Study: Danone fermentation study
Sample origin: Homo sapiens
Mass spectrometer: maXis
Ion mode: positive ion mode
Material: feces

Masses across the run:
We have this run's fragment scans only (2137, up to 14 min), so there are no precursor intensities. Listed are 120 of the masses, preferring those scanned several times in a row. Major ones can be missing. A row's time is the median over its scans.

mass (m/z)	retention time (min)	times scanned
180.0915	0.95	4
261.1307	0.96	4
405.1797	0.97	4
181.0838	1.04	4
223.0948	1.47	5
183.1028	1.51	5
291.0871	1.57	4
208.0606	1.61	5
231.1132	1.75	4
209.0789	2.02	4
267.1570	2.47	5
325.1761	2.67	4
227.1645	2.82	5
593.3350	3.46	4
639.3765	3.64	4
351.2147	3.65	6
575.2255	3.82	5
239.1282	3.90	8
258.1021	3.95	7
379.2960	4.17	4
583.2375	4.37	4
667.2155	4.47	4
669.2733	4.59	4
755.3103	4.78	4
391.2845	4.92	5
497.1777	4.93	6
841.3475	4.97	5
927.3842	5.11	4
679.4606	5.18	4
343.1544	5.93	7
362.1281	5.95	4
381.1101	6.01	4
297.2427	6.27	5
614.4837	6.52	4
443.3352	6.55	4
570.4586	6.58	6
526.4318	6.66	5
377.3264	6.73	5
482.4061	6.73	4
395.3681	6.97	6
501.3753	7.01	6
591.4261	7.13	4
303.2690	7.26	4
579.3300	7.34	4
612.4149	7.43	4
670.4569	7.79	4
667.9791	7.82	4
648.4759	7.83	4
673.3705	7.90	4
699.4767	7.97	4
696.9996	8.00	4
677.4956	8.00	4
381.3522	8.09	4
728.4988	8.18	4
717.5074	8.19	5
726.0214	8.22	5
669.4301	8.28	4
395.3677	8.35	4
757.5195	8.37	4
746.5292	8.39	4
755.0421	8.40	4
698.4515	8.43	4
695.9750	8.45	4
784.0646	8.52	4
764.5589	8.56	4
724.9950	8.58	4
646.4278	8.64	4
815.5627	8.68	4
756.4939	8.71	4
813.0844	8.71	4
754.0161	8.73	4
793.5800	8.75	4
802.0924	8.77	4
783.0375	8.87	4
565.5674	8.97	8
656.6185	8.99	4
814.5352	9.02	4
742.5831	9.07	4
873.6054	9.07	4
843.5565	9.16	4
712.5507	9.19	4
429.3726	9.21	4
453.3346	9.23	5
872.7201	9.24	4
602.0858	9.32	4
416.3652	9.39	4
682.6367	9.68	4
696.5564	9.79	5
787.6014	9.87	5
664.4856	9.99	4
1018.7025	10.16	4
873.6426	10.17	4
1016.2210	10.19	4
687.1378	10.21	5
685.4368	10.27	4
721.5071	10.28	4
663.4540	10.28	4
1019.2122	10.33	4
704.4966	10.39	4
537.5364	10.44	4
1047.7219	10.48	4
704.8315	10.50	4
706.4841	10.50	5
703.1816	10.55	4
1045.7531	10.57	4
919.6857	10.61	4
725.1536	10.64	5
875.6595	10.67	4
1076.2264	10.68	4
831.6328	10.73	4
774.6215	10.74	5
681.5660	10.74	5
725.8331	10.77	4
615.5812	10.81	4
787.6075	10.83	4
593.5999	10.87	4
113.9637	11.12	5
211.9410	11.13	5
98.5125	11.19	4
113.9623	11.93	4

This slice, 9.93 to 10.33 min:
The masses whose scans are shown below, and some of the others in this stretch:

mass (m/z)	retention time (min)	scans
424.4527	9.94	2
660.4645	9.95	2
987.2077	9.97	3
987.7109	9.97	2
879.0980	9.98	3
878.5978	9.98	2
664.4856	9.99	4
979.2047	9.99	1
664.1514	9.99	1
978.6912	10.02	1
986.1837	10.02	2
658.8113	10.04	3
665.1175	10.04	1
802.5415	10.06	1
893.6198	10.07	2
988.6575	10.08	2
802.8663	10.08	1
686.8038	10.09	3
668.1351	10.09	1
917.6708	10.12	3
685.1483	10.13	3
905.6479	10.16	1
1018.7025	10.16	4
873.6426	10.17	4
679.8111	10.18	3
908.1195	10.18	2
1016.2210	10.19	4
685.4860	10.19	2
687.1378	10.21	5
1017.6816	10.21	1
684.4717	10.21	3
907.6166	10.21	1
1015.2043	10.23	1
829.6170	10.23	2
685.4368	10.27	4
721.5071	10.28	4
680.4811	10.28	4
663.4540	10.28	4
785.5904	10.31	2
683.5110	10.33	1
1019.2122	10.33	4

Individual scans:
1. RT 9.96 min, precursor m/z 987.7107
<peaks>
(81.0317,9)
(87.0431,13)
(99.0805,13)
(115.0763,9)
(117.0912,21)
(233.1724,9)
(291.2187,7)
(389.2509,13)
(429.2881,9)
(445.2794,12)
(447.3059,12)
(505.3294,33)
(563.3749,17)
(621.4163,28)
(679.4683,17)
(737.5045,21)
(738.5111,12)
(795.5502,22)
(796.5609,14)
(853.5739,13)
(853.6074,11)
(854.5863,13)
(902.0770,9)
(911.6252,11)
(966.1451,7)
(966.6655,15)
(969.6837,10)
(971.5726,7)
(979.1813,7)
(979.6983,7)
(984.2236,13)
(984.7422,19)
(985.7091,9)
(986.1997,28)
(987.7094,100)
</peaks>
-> Low-mass fragments fit 117.0912 C6H13O2+, 99.0805 C6H11O+.

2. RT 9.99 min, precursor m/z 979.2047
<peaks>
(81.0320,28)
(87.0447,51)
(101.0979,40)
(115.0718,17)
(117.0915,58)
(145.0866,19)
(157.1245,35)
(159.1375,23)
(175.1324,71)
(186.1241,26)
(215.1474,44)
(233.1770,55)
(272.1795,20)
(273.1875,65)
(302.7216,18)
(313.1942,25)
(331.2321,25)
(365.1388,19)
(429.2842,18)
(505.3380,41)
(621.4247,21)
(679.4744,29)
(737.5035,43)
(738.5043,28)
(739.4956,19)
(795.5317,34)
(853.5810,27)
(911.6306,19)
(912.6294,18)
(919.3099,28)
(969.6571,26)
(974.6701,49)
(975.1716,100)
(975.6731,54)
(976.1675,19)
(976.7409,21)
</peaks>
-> Low-mass fragments fit 145.0866 C7H13O3+, 117.0915 C6H13O2+, 87.0447 C4H7O2+.

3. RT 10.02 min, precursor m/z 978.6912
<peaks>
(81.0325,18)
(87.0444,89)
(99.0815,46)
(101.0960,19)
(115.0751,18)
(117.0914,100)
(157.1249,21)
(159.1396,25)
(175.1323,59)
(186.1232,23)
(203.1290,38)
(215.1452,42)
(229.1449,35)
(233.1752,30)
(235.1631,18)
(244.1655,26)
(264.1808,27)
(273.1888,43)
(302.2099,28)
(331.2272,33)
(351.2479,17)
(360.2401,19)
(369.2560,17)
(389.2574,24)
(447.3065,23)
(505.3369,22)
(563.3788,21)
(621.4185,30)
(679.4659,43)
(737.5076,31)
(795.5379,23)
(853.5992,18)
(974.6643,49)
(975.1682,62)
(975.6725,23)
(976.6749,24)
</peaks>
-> Low-mass fragments fit 117.0914 C6H13O2+, 101.0960 C6H13O+, 87.0444 C4H7O2+.

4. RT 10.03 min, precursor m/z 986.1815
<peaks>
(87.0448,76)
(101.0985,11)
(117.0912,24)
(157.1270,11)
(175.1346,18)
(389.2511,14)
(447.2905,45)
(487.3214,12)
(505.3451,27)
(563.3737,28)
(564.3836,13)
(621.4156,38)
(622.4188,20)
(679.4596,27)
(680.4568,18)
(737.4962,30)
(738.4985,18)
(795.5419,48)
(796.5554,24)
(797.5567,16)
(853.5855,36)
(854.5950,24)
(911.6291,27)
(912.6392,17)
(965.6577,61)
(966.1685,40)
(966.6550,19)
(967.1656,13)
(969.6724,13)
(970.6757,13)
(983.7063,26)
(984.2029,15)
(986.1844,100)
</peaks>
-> Low-mass fragments fit 117.0912 C6H13O2+, 87.0448 C4H7O2+.

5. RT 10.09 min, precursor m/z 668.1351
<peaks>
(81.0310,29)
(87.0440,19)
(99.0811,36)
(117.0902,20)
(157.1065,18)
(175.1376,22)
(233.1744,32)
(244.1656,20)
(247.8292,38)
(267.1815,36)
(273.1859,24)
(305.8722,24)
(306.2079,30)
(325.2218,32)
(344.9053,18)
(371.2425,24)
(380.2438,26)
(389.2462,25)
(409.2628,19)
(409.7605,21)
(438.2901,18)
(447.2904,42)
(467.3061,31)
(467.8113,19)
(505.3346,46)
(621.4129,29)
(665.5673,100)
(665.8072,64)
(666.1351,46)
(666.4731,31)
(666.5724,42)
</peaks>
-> Low-mass fragments fit 99.0811 C6H11O+, 87.0440 C4H7O2+.

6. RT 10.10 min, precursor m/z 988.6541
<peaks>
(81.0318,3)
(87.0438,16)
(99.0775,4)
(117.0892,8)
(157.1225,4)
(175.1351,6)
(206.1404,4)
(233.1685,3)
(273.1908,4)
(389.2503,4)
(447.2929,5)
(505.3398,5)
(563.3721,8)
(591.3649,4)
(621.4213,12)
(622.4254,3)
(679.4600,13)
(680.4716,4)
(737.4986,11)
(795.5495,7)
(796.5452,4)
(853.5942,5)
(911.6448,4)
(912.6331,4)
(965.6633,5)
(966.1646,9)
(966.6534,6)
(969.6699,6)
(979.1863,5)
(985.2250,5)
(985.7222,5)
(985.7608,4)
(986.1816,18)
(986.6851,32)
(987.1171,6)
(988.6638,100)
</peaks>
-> Low-mass fragments fit 157.1225 C9H17O2+, 87.0438 C4H7O2+.

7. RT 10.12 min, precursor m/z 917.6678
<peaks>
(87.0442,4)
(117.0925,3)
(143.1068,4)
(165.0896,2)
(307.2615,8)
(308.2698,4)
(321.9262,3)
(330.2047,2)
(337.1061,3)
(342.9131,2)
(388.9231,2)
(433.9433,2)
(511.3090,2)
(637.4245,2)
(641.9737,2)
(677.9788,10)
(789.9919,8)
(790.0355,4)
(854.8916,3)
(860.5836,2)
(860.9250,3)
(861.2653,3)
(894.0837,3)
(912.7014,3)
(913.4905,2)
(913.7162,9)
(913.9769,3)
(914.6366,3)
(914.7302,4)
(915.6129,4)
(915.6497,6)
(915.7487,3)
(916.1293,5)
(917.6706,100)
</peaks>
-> Low-mass fragments fit 143.1068 C8H15O2+, 87.0442 C4H7O2+.

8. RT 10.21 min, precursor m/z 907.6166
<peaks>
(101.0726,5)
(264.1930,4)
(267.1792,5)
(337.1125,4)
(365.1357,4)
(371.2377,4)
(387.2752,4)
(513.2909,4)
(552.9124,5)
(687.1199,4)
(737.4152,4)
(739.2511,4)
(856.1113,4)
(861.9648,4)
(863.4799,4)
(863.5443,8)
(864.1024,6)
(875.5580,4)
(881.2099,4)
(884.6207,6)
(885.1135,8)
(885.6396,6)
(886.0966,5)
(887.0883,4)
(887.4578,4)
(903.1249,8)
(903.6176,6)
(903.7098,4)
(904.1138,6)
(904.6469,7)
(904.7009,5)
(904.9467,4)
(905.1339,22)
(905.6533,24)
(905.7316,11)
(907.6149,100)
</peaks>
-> Not annotated.

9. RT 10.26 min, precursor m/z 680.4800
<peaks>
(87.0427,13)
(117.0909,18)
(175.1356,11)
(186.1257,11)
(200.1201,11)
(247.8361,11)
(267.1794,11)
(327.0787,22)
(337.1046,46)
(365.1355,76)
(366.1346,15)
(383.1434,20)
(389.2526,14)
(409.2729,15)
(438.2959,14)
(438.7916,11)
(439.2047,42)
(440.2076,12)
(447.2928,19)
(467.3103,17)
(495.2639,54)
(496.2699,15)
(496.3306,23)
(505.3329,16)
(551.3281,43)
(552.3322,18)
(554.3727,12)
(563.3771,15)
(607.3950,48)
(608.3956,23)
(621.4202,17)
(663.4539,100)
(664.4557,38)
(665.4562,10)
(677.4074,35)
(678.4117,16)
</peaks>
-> Ion formula probably C42H67NO4P+. A better scan would help confirm this.

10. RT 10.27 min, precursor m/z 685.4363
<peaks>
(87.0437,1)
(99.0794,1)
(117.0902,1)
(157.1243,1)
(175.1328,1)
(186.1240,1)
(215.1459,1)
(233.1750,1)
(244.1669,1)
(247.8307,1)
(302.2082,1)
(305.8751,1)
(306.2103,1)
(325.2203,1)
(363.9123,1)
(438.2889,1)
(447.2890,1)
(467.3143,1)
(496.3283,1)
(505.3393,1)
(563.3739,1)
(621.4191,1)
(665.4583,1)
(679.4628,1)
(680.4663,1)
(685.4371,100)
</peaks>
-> Ion formula probably C42H63NaO4P+. This ion alone may not settle the call.

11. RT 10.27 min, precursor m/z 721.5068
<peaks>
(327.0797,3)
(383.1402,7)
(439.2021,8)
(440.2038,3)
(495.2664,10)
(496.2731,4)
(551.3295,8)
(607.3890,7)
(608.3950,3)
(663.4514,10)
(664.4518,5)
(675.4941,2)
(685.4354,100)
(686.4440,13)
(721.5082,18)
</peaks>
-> Ion formula probably C44H70N2O4P+. This ion alone may not settle the call. Much of the strong signal is not assigned to this ion.

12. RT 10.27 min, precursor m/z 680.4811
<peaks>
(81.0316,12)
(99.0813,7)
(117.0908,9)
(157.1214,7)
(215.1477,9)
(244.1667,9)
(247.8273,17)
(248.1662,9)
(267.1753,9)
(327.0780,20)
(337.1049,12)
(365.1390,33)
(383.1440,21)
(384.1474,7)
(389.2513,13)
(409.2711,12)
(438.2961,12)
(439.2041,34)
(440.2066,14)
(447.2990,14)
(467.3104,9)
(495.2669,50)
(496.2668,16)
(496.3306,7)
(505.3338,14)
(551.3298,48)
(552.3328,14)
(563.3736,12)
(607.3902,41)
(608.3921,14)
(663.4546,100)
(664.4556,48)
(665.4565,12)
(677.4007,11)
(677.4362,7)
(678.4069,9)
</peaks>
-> [M+NH4]+ of C42H63O4P; best candidate, uncertain: Tris(2,4-di-tert-butylphenyl)phosphate, CC(C)(C)c1ccc(OP(=O)(Oc2ccc(C(C)(C)C)cc2C(C)(C)C)Oc2ccc(C(C)(C)C)cc2C(C)(C)C)c(C(C)(C)C)c1.

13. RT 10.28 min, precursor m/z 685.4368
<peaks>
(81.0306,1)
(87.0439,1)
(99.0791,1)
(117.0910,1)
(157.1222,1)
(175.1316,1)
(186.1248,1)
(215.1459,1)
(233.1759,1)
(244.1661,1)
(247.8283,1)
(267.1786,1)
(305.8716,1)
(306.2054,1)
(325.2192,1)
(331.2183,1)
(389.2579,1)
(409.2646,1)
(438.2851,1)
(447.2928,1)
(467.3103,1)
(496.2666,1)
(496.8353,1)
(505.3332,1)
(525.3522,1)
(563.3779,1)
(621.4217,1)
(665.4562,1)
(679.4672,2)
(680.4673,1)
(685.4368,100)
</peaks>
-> Appears at about the same time as scan 12, and together they fit one molecule, C42H63O4P, as [M+NH4]+ there and [M+Na]+ here. That would make the ion C42H63NaO4P+.

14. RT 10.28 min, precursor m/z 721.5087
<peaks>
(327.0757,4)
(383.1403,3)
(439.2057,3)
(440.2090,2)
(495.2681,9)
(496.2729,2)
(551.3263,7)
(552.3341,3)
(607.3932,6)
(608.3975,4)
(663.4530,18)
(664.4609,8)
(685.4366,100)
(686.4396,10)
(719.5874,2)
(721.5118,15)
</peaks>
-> Ion formula probably C44H70N2O4P+. This ion alone may not settle the call. Much of the strong signal is not assigned to this ion.

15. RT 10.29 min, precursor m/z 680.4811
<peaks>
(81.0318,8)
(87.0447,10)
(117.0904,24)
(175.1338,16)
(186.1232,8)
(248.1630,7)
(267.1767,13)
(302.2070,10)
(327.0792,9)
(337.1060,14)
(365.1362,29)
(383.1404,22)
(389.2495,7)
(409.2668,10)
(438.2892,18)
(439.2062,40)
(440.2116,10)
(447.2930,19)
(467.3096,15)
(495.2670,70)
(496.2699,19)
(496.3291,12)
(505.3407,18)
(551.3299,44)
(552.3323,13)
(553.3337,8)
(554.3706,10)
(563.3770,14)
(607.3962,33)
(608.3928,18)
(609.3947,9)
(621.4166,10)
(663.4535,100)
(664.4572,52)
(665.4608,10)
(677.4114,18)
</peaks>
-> Ion formula probably C42H67NO4P+. A better scan would help confirm this.

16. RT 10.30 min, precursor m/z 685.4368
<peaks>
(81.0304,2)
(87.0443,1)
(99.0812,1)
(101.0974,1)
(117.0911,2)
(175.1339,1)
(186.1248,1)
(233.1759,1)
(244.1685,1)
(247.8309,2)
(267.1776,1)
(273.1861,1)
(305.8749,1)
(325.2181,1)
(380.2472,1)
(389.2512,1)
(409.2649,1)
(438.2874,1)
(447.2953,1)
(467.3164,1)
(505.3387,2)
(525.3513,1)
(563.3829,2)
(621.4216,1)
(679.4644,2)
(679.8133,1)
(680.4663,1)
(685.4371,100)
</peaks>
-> Comes out with scan 12, and the two masses fit one molecule, C42H63O4P, as [M+NH4]+ there and [M+Na]+ here. So this ion is probably C42H63NaO4P+.

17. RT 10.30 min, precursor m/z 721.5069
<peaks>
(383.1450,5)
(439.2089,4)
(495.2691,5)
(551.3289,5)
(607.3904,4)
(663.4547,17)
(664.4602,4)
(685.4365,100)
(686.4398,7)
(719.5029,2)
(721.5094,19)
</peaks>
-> Ion formula probably C44H70N2O4P+. This ion alone may not settle the call. Much of the strong signal is not assigned to this ion.

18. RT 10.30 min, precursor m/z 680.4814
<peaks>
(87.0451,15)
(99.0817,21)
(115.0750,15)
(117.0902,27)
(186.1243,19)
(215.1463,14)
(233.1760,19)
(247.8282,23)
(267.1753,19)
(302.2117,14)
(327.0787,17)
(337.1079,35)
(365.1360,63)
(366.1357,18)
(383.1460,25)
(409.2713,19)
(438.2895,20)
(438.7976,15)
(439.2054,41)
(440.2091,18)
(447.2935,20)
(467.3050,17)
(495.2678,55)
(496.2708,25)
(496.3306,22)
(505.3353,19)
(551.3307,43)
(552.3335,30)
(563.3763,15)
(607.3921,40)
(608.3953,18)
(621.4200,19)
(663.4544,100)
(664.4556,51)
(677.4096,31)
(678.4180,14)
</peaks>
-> [M+NH4]+ of C42H63O4P, probably Tris(2,4-di-tert-butylphenyl)phosphate, CC(C)(C)c1ccc(OP(=O)(Oc2ccc(C(C)(C)C)cc2C(C)(C)C)Oc2ccc(C(C)(C)C)cc2C(C)(C)C)c(C(C)(C)C)c1.

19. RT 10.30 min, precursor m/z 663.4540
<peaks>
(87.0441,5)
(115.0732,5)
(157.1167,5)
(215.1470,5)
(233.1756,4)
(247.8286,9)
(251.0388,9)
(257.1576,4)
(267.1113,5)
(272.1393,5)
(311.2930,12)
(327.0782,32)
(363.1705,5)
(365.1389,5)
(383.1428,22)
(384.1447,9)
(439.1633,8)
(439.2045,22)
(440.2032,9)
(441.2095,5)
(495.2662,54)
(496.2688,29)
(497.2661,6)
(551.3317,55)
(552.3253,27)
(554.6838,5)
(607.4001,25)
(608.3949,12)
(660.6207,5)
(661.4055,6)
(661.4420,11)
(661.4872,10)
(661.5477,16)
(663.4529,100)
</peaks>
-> Elutes with scan 18, and together they fit one molecule, C42H63O4P, as [M+NH4]+ there and [M+H]+ here. [M+H]+ of C42H63O4P, probably Tris(2,4-di-tert-butylphenyl)phosphate, CC(C)(C)c1ccc(OP(=O)(Oc2ccc(C(C)(C)C)cc2C(C)(C)C)Oc2ccc(C(C)(C)C)cc2C(C)(C)C)c(C(C)(C)C)c1.

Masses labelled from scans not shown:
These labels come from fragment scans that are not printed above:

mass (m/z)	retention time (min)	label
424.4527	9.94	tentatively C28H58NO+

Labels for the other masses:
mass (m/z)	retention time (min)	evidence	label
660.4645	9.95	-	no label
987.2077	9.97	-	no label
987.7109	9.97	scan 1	no label
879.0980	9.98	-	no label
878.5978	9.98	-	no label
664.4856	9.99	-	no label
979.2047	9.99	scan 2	no label
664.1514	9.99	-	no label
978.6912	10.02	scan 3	no label
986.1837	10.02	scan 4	no label
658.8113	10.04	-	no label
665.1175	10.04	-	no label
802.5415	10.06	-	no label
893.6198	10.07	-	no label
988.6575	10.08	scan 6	no label
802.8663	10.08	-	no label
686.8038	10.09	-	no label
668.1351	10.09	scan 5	no label
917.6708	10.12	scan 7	no label
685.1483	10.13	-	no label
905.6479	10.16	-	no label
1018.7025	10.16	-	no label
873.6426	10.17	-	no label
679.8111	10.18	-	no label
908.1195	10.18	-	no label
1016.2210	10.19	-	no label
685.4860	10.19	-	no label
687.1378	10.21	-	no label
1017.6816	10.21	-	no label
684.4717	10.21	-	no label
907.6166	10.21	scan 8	no label
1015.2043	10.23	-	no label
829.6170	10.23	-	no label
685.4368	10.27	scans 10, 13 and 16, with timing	probably [M+Na]+ of the molecule that gives 663.4540 (likely Tris(2,4-di-tert-butylphenyl)phosphate), usually a lab contaminant
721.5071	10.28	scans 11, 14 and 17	tentatively C44H70N2O4P+ (the spectrum may be mixed)
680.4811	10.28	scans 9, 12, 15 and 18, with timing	probably [M+NH4]+ of the molecule that gives 663.4540 (likely Tris(2,4-di-tert-butylphenyl)phosphate), usually a lab contaminant
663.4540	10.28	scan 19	likely Tris(2,4-di-tert-butylphenyl)phosphate, C42H63O4P [M+H]+, usually a lab contaminant
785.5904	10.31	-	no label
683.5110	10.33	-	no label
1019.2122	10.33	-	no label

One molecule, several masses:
- At 10.28 min, 3 masses probably come from one molecule, likely Tris(2,4-di-tert-butylphenyl)phosphate (C42H63O4P), usually a lab contaminant: 663.4540 [M+H]+, 685.4368 [M+Na]+ and 680.4811 [M+NH4]+.